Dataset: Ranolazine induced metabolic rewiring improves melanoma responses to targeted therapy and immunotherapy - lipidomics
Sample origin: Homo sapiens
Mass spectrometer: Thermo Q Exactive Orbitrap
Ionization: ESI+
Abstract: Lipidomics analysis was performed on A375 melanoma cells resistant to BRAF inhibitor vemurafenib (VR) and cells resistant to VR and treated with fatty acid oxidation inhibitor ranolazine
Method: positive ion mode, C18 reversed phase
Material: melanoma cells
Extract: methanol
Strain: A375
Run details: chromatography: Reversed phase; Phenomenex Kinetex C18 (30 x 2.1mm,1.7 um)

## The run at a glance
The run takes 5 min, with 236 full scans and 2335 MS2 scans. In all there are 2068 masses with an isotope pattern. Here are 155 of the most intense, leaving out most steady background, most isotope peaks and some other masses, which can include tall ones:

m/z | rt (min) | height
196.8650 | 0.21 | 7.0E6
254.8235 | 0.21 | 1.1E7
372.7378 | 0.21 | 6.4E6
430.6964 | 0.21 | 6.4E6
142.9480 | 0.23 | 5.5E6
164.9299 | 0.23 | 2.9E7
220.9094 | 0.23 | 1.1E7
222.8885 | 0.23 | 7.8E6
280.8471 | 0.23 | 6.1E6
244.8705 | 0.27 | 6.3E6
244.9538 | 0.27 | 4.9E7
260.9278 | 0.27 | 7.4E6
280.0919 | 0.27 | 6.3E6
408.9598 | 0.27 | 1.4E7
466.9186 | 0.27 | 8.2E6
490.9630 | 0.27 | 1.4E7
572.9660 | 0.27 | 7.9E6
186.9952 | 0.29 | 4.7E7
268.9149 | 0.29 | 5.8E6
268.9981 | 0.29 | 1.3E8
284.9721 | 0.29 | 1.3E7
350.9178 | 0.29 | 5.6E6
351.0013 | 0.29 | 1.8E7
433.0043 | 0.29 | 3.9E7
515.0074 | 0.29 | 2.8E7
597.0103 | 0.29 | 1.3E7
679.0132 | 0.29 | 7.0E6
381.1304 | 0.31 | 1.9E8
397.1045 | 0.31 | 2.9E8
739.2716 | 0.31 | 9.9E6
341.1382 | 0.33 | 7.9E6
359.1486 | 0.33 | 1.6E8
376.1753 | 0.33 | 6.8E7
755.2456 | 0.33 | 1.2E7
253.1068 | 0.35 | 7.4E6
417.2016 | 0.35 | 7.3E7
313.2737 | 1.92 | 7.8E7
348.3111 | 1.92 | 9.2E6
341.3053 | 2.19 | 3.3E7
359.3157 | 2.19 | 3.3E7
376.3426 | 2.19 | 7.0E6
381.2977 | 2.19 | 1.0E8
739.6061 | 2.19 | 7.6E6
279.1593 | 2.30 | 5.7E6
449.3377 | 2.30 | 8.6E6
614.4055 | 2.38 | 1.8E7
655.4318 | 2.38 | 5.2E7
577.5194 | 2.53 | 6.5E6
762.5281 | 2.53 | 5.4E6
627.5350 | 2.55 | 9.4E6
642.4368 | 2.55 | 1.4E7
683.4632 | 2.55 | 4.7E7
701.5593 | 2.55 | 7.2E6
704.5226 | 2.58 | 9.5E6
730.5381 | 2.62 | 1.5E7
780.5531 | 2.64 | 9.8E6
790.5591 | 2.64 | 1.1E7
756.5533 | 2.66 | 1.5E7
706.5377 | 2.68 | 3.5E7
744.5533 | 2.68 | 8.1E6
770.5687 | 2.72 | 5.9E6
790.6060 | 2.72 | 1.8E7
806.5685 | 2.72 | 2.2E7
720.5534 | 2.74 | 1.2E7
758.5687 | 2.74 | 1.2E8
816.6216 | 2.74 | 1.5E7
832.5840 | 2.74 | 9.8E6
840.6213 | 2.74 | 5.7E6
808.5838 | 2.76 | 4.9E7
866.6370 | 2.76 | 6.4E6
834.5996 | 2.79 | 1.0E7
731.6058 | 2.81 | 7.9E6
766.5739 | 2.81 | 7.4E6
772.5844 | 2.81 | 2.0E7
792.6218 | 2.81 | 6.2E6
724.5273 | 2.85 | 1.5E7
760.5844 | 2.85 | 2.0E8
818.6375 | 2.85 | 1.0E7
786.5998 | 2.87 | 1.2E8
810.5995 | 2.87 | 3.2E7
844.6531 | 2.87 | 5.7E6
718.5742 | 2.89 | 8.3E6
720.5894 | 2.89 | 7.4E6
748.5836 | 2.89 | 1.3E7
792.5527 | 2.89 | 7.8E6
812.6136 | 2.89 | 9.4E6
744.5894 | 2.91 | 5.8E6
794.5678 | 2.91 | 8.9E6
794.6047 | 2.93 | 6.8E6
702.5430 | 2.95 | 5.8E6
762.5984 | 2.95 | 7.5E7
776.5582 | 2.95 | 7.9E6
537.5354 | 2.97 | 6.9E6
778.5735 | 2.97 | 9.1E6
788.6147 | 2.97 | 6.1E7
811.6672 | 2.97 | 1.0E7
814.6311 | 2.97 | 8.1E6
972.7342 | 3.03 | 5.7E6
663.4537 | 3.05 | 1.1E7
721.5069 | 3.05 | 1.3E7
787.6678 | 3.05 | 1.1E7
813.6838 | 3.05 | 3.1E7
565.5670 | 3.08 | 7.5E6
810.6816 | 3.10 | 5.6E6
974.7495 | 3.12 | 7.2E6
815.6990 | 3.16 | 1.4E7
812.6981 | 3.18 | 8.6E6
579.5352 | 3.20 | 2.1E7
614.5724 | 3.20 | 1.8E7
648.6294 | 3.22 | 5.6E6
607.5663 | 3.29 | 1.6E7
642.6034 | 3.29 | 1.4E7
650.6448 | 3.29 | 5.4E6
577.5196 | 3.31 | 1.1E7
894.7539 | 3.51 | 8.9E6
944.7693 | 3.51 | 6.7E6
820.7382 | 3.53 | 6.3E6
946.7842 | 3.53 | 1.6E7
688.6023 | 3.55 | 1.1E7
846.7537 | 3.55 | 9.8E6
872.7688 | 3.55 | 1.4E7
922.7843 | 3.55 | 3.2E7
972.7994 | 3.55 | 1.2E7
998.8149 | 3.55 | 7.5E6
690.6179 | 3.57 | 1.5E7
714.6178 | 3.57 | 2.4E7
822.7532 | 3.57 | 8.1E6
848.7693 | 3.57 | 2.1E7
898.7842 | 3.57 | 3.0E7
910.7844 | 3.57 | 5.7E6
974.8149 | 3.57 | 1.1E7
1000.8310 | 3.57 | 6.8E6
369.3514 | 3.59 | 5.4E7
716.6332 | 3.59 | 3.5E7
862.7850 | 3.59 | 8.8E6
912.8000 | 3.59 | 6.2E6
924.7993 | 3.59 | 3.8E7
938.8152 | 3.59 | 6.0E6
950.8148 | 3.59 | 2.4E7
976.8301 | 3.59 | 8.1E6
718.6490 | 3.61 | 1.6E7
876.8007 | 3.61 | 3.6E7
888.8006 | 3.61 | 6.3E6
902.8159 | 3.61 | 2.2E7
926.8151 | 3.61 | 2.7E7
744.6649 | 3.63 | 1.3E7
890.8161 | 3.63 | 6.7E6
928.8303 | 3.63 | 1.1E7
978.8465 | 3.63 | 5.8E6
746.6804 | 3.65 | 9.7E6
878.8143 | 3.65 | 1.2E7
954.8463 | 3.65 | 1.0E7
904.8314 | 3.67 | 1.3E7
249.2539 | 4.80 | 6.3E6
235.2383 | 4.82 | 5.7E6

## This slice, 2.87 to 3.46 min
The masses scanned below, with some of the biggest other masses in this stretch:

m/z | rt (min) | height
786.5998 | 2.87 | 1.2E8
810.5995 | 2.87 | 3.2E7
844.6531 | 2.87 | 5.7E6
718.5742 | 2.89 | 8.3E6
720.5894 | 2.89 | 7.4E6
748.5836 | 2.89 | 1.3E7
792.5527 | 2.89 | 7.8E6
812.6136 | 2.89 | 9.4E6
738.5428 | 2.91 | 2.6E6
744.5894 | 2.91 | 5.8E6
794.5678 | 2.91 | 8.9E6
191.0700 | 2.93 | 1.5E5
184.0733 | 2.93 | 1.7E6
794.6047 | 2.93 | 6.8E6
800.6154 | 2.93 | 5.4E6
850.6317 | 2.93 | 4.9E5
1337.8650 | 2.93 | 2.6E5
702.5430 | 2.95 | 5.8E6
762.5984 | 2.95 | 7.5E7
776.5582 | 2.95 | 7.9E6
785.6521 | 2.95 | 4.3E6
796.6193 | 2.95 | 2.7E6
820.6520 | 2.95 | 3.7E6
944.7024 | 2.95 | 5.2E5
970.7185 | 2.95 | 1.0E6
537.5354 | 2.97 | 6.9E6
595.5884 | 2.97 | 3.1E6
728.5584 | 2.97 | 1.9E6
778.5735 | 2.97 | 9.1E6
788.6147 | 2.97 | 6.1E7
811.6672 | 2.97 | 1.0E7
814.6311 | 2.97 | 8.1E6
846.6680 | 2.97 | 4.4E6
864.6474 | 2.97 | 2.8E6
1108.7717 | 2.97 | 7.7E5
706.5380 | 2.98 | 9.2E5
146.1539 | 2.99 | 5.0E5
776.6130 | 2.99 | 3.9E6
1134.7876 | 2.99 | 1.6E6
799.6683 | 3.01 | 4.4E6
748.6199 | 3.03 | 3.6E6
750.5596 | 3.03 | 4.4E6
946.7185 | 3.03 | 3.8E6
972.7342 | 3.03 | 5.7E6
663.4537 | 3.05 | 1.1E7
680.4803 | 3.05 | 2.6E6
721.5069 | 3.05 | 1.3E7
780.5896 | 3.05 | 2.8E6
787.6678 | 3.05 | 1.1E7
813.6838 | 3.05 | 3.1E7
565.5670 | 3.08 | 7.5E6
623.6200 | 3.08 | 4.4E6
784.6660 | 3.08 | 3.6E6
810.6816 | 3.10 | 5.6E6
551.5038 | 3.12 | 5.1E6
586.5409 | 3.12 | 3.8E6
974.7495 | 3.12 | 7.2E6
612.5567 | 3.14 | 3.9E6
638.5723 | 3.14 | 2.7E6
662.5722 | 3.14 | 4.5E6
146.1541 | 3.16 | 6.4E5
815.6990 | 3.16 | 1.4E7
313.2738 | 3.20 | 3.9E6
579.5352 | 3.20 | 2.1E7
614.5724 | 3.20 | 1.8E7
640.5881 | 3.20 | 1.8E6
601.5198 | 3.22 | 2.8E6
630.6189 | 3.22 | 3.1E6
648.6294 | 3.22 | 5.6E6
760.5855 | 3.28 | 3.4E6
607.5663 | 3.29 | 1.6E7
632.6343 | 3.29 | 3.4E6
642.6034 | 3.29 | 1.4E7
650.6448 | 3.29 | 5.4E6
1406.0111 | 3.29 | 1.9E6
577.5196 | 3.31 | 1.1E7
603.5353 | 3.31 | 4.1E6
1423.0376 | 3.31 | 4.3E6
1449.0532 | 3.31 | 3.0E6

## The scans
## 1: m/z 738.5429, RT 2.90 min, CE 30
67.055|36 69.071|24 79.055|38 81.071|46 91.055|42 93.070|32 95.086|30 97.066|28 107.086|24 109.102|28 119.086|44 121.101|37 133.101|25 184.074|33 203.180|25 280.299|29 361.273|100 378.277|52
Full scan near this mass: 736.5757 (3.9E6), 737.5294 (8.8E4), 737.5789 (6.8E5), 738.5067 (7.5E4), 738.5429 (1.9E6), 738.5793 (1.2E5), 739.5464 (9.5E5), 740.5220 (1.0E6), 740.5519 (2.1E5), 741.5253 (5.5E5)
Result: Ion formula probably C42H77NO7P+. Likely class: Glycerophospholipids.
Peak formulas, by exact mass: m/z 67.055 C5H7+ | m/z 69.071 C5H9+ | m/z 79.055 C6H7+ | m/z 81.071 C6H9+ | m/z 91.055 C7H7+ | m/z 93.070 C7H9+ | m/z 95.086 C7H11+ | m/z 97.066 C6H9O+ | m/z 107.086 C8H11+ | m/z 109.102 C8H13+ | m/z 119.086 C9H11+ | m/z 121.101 C9H13+ | m/z 133.101 C10H13+ | m/z 184.074 C5H15NO4P+ | m/z 203.180 C15H23+

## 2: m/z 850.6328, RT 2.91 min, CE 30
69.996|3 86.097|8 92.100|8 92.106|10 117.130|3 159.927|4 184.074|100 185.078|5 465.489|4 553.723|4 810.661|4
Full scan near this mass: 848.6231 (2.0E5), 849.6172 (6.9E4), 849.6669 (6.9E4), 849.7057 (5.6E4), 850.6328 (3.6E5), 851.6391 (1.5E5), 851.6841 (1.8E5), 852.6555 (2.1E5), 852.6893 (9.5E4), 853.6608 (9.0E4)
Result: The ion is C49H89NO8P+. Likely class: Glycerophospholipids. This scan alone may not settle the call.
Peak formulas, by exact mass: m/z 86.097 C5H12N+ | m/z 184.074 C5H15NO4P+

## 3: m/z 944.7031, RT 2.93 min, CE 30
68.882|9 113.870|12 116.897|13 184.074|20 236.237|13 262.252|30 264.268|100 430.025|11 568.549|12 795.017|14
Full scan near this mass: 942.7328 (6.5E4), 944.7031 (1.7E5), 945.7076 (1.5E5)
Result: The ion is C52H98NO13+.

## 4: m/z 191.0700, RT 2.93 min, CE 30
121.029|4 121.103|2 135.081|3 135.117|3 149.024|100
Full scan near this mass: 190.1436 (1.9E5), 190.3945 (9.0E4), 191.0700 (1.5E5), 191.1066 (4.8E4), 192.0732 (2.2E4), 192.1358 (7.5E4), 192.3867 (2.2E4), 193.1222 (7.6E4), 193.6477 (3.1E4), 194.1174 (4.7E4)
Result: The ion is C11H11O3+.
Chance of each structure for C11H12O4 [M+H-H2O]+: 2-propoxycarbonylbenzoic acid, CCCOC(=O)c1ccccc1C(=O)O (0.24) | something else (0.76)
Peak formulas, by exact mass: m/z 121.029 C7H5O2+ | m/z 149.024 C8H5O3+

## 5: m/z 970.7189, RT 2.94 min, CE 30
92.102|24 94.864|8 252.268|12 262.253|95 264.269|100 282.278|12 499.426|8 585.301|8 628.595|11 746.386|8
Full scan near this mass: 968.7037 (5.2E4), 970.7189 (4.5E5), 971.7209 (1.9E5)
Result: The ion is C54H100NO13+. This scan alone may not settle the call.

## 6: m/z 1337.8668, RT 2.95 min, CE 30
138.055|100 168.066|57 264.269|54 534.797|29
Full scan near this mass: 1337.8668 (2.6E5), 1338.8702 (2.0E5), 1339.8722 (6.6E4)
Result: Ion formula probably C68H125N2O23+. This scan alone may not settle the call.
Peak formulas, by exact mass: m/z 138.055 C7H8NO2+ | m/z 168.066 C8H10NO3+

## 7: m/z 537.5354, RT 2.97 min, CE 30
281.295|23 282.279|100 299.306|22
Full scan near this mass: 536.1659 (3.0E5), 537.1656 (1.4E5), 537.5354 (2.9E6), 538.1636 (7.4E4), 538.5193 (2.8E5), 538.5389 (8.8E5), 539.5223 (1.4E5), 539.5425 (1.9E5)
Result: Likely N-[2-(hexadecanoylamino)ethyl]hexadecanamide, CCCCCCCCCCCCCCCC(=O)NCCNC(=O)CCCCCCCCCCCCCCC or a close isomer (C34H68N2O2, [M+H]+). Likely class: Fatty Acyls.
Peak formulas, by exact mass: m/z 281.295 C18H37N2+ | m/z 282.279 C18H36NO+ | m/z 299.306 C18H39N2O+

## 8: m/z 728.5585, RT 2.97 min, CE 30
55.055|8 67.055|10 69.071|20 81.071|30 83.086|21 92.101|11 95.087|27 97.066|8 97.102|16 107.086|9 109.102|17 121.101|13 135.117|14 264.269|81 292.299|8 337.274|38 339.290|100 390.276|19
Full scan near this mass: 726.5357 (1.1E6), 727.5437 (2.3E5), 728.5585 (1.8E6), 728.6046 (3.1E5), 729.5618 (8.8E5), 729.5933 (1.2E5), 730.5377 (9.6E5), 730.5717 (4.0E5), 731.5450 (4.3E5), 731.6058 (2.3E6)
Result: C41H79NO7P+; most likely C41H78NO7P as [M+H]+. No structure assigned. Likely class: Glycerophospholipids.
Peak formulas, by exact mass: m/z 55.055 C4H7+ | m/z 67.055 C5H7+ | m/z 69.071 C5H9+ | m/z 81.071 C6H9+ | m/z 83.086 C6H11+ | m/z 95.087 C7H11+ | m/z 97.066 C6H9O+ | m/z 97.102 C7H13+ | m/z 107.086 C8H11+ | m/z 109.102 C8H13+ | m/z 121.101 C9H13+ | m/z 135.117 C10H15+ | m/z 264.269 C18H34N+ | m/z 339.290 C21H39O3+

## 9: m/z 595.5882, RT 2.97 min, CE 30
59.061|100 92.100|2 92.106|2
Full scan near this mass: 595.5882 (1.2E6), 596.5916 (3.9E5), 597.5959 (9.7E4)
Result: Small ions: 59.061 C2H7N2+. Candidate ion formulas, none certain: C36H75N4O2+ 0.15.

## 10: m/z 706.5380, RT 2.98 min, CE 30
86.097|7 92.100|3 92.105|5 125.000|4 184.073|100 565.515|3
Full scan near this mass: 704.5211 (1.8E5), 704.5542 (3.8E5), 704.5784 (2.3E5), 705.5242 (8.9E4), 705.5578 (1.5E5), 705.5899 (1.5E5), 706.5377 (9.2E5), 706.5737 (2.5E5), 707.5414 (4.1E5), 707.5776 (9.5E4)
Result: Fragments are those of a phosphatidylcholine. Mass fits PC 30:0, C38H76NO8P, as [M+H]+. Sum composition; the individual chains are not resolved.
Peak formulas, by exact mass: m/z 86.097 C5H12N+ | m/z 184.073 C5H15NO4P+

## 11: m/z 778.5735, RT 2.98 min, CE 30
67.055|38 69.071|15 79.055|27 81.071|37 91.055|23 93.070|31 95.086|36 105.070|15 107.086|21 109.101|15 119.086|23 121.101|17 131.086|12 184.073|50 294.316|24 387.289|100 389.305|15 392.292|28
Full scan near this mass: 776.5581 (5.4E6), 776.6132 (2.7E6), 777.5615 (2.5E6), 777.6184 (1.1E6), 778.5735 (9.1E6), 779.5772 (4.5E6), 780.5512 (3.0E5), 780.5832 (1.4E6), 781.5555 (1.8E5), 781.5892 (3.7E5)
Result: The ion is C45H81NO7P+. Likely class: Glycerophospholipids.
Peak formulas, by exact mass: m/z 67.055 C5H7+ | m/z 69.071 C5H9+ | m/z 79.055 C6H7+ | m/z 81.071 C6H9+ | m/z 91.055 C7H7+ | m/z 93.070 C7H9+ | m/z 95.086 C7H11+ | m/z 105.070 C8H9+ | m/z 107.086 C8H11+ | m/z 109.101 C8H13+ | m/z 119.086 C9H11+ | m/z 121.101 C9H13+ | m/z 131.086 C10H11+ | m/z 184.073 C5H15NO4P+ | m/z 294.316 C20H40N+ | m/z 389.305 C25H41O3+

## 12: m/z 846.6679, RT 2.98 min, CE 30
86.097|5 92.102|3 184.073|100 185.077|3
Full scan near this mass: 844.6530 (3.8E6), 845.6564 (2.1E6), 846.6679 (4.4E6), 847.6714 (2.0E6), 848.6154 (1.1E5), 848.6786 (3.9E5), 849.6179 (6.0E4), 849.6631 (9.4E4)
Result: Ion formula probably C49H94NNaO6P+. This ion alone may not settle the call.
Peak formulas, by exact mass: m/z 86.097 C5H12N+

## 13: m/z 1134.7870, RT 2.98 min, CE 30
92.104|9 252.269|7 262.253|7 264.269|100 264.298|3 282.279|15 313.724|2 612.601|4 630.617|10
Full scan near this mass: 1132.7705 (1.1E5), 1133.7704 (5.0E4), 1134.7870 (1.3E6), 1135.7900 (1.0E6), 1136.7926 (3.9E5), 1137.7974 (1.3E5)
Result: The ion is C60H112NO18+. This scan alone may not settle the call.

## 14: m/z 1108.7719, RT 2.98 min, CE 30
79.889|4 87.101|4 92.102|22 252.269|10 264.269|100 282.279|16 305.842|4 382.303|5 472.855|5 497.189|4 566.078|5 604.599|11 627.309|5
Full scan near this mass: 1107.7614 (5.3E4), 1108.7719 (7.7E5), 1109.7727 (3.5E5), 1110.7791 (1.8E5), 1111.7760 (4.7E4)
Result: Ion formula probably C58H110NO18+. This scan alone may not settle the call.

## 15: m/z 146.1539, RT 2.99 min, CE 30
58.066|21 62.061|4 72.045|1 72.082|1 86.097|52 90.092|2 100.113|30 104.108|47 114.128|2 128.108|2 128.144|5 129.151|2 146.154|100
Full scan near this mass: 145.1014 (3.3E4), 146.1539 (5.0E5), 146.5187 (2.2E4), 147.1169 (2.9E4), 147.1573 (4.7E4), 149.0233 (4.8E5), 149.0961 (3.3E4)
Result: C8H20NO+; most likely C8H19NO as [M+H]+. No structure assigned. Likely class: Organonitrogen compounds.
Chance of each structure for C8H19NO [M+H]+: N-ethyl-N-propylpropan-1-amine oxide, CCC[N+]([O-])(CC)CCC (0.31) | CCCC[N+](C)([O-])CCC (in silico) (0.06) | something else (0.63)
Peak formulas, by exact mass: m/z 58.066 C3H8N+ | m/z 62.061 C2H8NO+ | m/z 86.097 C5H12N+ | m/z 90.092 C4H12NO+ | m/z 100.113 C6H14N+ | m/z 104.108 C5H14NO+ | m/z 114.128 C7H16N+ | m/z 128.144 C8H18N+ | m/z 146.154 C8H20NO+ precursor

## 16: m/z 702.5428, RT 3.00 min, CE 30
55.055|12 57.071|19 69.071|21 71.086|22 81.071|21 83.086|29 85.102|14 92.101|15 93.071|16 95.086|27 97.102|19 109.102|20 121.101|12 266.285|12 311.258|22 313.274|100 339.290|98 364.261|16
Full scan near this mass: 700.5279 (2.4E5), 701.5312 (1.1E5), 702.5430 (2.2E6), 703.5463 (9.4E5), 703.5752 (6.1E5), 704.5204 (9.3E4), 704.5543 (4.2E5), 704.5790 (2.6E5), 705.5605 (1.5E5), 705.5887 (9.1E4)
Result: The ion is C39H77NO7P+. Likely class: Glycerophospholipids.
Peak formulas, by exact mass: m/z 55.055 C4H7+ | m/z 57.071 C4H9+ | m/z 69.071 C5H9+ | m/z 71.086 C5H11+ | m/z 81.071 C6H9+ | m/z 83.086 C6H11+ | m/z 85.102 C6H13+ | m/z 93.071 C7H9+ | m/z 95.086 C7H11+ | m/z 97.102 C7H13+ | m/z 109.102 C8H13+ | m/z 121.101 C9H13+ | m/z 266.285 C18H36N+ | m/z 339.290 C21H39O3+ | m/z 364.261 C18H39NO4P+

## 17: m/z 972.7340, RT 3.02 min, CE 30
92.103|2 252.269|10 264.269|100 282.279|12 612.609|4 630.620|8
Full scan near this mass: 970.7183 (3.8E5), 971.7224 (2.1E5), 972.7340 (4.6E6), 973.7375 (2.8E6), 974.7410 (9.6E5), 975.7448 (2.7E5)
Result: Ion formula probably C54H102NO13+. This spectrum alone may not be enough to confirm it.

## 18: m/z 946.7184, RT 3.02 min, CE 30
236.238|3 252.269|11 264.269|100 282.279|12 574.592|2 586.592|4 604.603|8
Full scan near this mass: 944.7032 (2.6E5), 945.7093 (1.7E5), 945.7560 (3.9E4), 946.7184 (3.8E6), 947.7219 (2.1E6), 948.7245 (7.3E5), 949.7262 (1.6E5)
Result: The ion is C52H100NO13+. This scan alone may not settle the call.

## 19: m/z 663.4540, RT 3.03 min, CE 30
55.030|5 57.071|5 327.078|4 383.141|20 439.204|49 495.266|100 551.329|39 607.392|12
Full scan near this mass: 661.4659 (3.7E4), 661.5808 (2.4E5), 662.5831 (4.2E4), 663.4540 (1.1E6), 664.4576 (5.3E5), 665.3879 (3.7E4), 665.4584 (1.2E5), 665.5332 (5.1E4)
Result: Tris(2,4-di-tert-butylphenyl)phosphate, C42H63O4P, [M+H]+, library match (level 2). SMILES CC(C)(C)c1ccc(OP(=O)(Oc2ccc(C(C)(C)C)cc2C(C)(C)C)Oc2ccc(C(C)(C)C)cc2C(C)(C)C)c(C(C)(C)C)c1. Compound class: Organic acids and derivatives > Organic phosphoric acids and derivatives.
Peak formulas, by exact mass: m/z 439.204 C26H32O4P+ | m/z 495.266 C30H40O4P+ | m/z 551.329 C34H48O4P+ | m/z 607.392 C38H56O4P+

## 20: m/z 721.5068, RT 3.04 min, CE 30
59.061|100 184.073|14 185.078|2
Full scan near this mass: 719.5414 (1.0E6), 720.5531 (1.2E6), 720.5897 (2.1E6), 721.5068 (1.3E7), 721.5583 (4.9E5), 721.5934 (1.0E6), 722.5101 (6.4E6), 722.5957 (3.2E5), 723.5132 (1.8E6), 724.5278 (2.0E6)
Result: Ion formula probably C44H70N2O4P+. This ion alone may not settle the call.
Peak formulas, by exact mass: m/z 59.061 C2H7N2+ | m/z 184.073 C5H15NO4P+

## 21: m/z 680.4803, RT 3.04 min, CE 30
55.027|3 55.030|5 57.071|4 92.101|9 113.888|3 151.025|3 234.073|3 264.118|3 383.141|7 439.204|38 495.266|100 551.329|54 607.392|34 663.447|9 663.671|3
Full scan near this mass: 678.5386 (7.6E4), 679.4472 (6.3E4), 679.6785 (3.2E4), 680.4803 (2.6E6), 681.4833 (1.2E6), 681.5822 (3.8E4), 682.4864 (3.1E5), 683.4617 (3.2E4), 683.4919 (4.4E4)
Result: Elutes with scan 19, and together they fit one molecule, C42H63O4P, as [M+H]+ there and [M+NH4]+ here. The ion is then C42H67NO4P+.

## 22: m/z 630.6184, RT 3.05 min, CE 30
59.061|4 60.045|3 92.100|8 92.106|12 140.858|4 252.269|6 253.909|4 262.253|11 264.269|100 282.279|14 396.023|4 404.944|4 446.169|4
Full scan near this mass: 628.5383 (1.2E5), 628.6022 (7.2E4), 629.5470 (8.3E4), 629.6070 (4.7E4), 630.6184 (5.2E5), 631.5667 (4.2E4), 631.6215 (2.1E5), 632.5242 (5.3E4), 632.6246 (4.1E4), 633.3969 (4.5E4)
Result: ceramide; Cer 18:1;O2/24:1; C42H81NO3; [M+H-H2O]+.
Peak formulas, by exact mass: m/z 252.269 C17H34N+ | m/z 264.269 C18H34N+

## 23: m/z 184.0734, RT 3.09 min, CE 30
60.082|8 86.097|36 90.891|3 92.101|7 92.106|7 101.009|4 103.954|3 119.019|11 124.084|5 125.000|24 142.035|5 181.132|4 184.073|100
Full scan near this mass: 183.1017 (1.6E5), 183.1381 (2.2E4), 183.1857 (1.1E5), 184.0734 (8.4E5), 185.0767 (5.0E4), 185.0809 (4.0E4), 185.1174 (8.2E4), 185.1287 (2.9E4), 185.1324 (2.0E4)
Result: The ion is C5H15NO4P+. May be an in-source fragment.
Peak formulas, by exact mass: m/z 60.082 C3H10N+ | m/z 86.097 C5H12N+ | m/z 125.000 C2H6O4P+ | m/z 184.073 C5H15NO4P+ precursor

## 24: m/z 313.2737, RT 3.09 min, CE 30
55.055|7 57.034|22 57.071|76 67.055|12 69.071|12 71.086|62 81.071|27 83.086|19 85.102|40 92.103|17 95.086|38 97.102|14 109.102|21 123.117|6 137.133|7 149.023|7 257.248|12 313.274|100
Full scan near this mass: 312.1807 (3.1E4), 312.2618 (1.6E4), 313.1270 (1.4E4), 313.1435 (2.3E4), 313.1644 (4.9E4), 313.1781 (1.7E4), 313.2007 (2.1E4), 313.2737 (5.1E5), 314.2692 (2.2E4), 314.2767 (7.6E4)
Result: The ion is C19H37O3+. Likely class: Glycerolipids. May be an in-source fragment.
Peak formulas, by exact mass: m/z 55.055 C4H7+ | m/z 57.034 C3H5O+ | m/z 57.071 C4H9+ | m/z 67.055 C5H7+ | m/z 69.071 C5H9+ | m/z 71.086 C5H11+ | m/z 81.071 C6H9+ | m/z 83.086 C6H11+ | m/z 85.102 C6H13+ | m/z 95.086 C7H11+ | m/z 97.102 C7H13+ | m/z 109.102 C8H13+ | m/z 123.117 C9H15+ | m/z 137.133 C10H17+ | m/z 257.248 C16H33O2+ | m/z 313.274 C19H37O3+ precursor

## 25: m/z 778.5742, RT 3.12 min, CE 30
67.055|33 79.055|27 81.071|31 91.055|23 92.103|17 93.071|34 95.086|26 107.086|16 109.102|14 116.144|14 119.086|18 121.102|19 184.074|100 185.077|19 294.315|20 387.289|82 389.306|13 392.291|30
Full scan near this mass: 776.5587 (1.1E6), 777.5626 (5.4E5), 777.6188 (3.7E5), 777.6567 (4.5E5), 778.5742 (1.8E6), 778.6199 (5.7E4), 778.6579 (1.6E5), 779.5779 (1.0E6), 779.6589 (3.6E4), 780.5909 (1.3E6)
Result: The ion is C45H81NO7P+. Likely class: Glycerophospholipids.
Peak formulas, by exact mass: m/z 67.055 C5H7+ | m/z 79.055 C6H7+ | m/z 81.071 C6H9+ | m/z 91.055 C7H7+ | m/z 93.071 C7H9+ | m/z 95.086 C7H11+ | m/z 107.086 C8H11+ | m/z 109.102 C8H13+ | m/z 116.144 C7H18N+ | m/z 119.086 C9H11+ | m/z 121.102 C9H13+ | m/z 184.074 C5H15NO4P+ | m/z 389.306 C25H41O3+

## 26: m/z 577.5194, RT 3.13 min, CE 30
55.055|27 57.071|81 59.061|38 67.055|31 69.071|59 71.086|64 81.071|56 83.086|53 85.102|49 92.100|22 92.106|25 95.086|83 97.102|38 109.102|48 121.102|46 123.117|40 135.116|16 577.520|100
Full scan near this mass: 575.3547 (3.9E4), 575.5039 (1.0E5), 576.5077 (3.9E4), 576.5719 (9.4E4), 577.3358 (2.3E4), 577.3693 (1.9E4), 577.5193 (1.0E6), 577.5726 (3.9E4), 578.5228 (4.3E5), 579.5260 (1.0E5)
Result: The ion is C37H69O4+. Likely class: Glycerolipids.
Peak formulas, by exact mass: m/z 55.055 C4H7+ | m/z 57.071 C4H9+ | m/z 67.055 C5H7+ | m/z 69.071 C5H9+ | m/z 71.086 C5H11+ | m/z 81.071 C6H9+ | m/z 83.086 C6H11+ | m/z 85.102 C6H13+ | m/z 95.086 C7H11+ | m/z 97.102 C7H13+ | m/z 109.102 C8H13+ | m/z 121.102 C9H13+ | m/z 123.117 C9H15+ | m/z 577.520 C37H69O4+ precursor

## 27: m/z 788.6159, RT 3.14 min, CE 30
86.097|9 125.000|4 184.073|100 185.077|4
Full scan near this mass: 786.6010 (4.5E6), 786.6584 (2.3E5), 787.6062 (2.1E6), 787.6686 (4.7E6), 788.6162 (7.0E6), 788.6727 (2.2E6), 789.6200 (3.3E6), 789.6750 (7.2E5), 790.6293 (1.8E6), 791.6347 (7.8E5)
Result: phosphatidylcholine; PC 36:1; C44H86NO8P; [M+H]+.
Peak formulas, by exact mass: m/z 86.097 C5H12N+ | m/z 184.073 C5H15NO4P+

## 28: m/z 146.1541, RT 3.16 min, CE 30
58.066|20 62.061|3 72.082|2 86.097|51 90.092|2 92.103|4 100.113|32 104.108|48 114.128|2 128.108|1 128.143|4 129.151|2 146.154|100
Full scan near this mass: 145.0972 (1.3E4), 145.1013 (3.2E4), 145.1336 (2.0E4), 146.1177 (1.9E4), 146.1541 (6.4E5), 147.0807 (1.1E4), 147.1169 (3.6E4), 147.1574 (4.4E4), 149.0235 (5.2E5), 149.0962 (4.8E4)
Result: C8H20NO+; most likely C8H19NO as [M+H]+. No structure assigned. Likely class: Organonitrogen compounds.
Chance of each structure for C8H19NO [M+H]+: N-ethyl-N-propylpropan-1-amine oxide, CCC[N+]([O-])(CC)CCC (0.31) | CCCC[N+](C)([O-])CCC (in silico) (0.06) | something else (0.63)
Peak formulas, by exact mass: m/z 58.066 C3H8N+ | m/z 62.061 C2H8NO+ | m/z 86.097 C5H12N+ | m/z 90.092 C4H12NO+ | m/z 100.113 C6H14N+ | m/z 104.108 C5H14NO+ | m/z 128.143 C8H18N+ | m/z 146.154 C8H20NO+ precursor

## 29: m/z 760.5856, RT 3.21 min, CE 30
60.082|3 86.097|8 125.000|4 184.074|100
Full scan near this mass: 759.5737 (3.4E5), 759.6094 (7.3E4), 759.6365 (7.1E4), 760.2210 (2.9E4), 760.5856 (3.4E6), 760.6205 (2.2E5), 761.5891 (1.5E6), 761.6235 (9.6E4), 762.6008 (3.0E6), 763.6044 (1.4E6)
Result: PC 34:1, C42H82NO8P, [M+H]+; phosphatidylcholine by its class-specific fragments.
Peak formulas, by exact mass: m/z 86.097 C5H12N+ | m/z 125.000 C2H6O4P+ | m/z 184.074 C5H15NO4P+

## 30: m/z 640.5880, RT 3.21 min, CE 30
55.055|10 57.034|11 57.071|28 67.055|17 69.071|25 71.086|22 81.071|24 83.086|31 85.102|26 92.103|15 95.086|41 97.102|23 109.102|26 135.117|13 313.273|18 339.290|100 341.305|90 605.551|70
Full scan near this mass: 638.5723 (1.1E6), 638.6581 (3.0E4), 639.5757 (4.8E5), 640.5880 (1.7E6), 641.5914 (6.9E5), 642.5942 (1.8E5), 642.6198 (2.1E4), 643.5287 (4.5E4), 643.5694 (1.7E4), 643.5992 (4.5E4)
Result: Lipid: DG 18:0_18:1 (C39H74O5, [M+NH4]+). Double-bond positions are not determined.
Peak formulas, by exact mass: m/z 55.055 C4H7+ | m/z 57.034 C3H5O+ | m/z 57.071 C4H9+ | m/z 67.055 C5H7+ | m/z 69.071 C5H9+ | m/z 71.086 C5H11+ | m/z 81.071 C6H9+ | m/z 83.086 C6H11+ | m/z 85.102 C6H13+ | m/z 95.086 C7H11+ | m/z 97.102 C7H13+ | m/z 109.102 C8H13+ | m/z 135.117 C10H15+ | m/z 339.290 C21H39O3+ | m/z 605.551 C39H73O4+

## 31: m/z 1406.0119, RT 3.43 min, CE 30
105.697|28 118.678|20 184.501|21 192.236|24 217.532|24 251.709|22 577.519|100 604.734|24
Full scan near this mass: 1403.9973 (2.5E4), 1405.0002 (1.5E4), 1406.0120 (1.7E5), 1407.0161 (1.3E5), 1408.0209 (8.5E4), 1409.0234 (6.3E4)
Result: Ion formula probably C77H147O17P2+. Some main peaks are unassigned, so the spectrum may be mixed.

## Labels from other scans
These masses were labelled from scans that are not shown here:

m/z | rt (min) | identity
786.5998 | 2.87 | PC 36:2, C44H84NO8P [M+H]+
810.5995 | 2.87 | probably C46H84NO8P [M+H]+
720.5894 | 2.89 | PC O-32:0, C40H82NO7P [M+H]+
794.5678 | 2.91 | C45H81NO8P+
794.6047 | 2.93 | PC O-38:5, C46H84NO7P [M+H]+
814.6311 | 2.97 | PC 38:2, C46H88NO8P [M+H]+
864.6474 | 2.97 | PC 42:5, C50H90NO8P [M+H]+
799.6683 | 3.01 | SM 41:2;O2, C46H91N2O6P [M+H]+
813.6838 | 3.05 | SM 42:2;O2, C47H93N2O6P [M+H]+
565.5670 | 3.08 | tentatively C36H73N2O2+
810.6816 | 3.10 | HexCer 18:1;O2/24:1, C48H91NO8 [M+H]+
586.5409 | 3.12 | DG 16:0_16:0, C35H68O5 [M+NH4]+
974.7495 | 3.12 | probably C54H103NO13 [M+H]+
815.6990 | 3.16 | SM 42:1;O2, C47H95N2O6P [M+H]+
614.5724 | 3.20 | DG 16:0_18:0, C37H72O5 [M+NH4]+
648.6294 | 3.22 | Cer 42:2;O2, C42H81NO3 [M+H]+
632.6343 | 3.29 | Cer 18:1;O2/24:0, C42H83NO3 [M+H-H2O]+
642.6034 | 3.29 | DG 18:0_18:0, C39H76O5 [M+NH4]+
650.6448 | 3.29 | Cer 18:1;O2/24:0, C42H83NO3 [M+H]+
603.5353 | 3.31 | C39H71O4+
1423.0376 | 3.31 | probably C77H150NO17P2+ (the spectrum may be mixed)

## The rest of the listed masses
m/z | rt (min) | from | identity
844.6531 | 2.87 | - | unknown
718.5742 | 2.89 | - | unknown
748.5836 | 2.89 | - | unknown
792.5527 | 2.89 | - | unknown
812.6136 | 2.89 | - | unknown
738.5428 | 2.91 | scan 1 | tentatively C42H77NO7P+
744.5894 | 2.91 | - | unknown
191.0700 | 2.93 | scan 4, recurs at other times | C11H11O3+ (perhaps background, or a peak's tail)
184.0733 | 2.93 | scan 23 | C5H15NO4P+
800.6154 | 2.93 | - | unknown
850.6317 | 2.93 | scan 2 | probably C49H89NO8P+
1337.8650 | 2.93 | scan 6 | tentatively C68H125N2O23+
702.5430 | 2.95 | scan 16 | C39H77NO7P+
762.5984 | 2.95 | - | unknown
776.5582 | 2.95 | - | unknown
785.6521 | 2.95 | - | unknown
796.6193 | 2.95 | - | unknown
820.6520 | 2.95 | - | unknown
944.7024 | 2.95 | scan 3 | probably C52H98NO13+
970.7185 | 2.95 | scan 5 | probably C54H100NO13+
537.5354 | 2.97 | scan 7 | likely N-[2-(hexadecanoylamino)ethyl]hexadecanamide or an isomer, C34H68N2O2 [M+H]+, usually a lab contaminant
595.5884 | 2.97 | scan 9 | unknown
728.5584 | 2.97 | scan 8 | probably C41H78NO7P [M+H]+
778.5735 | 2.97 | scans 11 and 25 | C45H81NO7P+
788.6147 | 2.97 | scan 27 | PC 36:1, C44H86NO8P [M+H]+
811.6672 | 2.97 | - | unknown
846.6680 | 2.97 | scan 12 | tentatively C49H94NNaO6P+
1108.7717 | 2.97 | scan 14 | tentatively C58H110NO18+
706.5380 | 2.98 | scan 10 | PC 30:0, C38H76NO8P [M+H]+
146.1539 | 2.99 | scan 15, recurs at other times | probably C8H19NO [M+H]+ (perhaps background, or a peak's tail)
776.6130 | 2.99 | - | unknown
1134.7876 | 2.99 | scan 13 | probably C60H112NO18+
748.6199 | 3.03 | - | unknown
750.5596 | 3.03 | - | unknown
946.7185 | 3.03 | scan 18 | probably C52H100NO13+
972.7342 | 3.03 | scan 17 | tentatively C54H102NO13+
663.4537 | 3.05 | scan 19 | putatively Tris(2,4-di-tert-butylphenyl)phosphate, C42H63O4P [M+H]+, usually a lab contaminant
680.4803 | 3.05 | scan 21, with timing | probably [M+NH4]+ of the molecule that gives 663.4537 (putatively Tris(2,4-di-tert-butylphenyl)phosphate), usually a lab contaminant
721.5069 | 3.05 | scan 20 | tentatively C44H70N2O4P+
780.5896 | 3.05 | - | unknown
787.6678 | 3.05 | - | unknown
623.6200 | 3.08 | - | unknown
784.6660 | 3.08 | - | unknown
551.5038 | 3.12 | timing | probably [M+H-H2O]+ of the molecule that gives 586.5409 (DG 16:0_16:0)
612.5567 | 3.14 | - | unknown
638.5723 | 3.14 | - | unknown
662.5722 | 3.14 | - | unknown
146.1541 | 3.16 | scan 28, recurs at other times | probably C8H19NO [M+H]+ (perhaps background, or a peak's tail)
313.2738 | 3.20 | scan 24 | C19H37O3+
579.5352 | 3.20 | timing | probably [M+H-H2O]+ of the molecule that gives 614.5724 (DG 16:0_18:0)
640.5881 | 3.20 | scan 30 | DG 18:0_18:1, C39H74O5 [M+NH4]+
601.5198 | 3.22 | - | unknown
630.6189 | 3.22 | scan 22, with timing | probably [M+H-H2O]+ of the molecule that gives 648.6294 (Cer 42:2;O2)
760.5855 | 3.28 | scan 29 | PC 34:1, C42H82NO8P [M+H]+
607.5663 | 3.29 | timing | probably [M+H-H2O]+ of the molecule that gives 642.6034 (DG 18:0_18:0)
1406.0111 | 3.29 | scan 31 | tentatively C77H147O17P2+ (the spectrum may be mixed)
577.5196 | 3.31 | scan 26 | C37H69O4+
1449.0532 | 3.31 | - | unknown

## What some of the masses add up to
- At 3.05 min, 2 masses probably come from one molecule, putatively Tris(2,4-di-tert-butylphenyl)phosphate (C42H63O4P), usually a lab contaminant: 663.4537 [M+H]+ and 680.4803 [M+NH4]+.
- At 3.12 min, 2 masses probably come from one molecule, DG 16:0_16:0 (C35H68O5): 586.5409 [M+NH4]+ and 551.5038 [M+H-H2O]+.
- At 3.20 min, 2 masses probably come from one molecule, DG 16:0_18:0 (C37H72O5): 614.5724 [M+NH4]+ and 579.5352 [M+H-H2O]+.
- At 3.22 min, 2 masses probably come from one molecule, Cer 42:2;O2 (C42H81NO3): 648.6294 [M+H]+ and 630.6189 [M+H-H2O]+.
- At 3.29 min, 2 masses probably come from one molecule, DG 18:0_18:0 (C39H76O5): 642.6034 [M+NH4]+ and 607.5663 [M+H-H2O]+.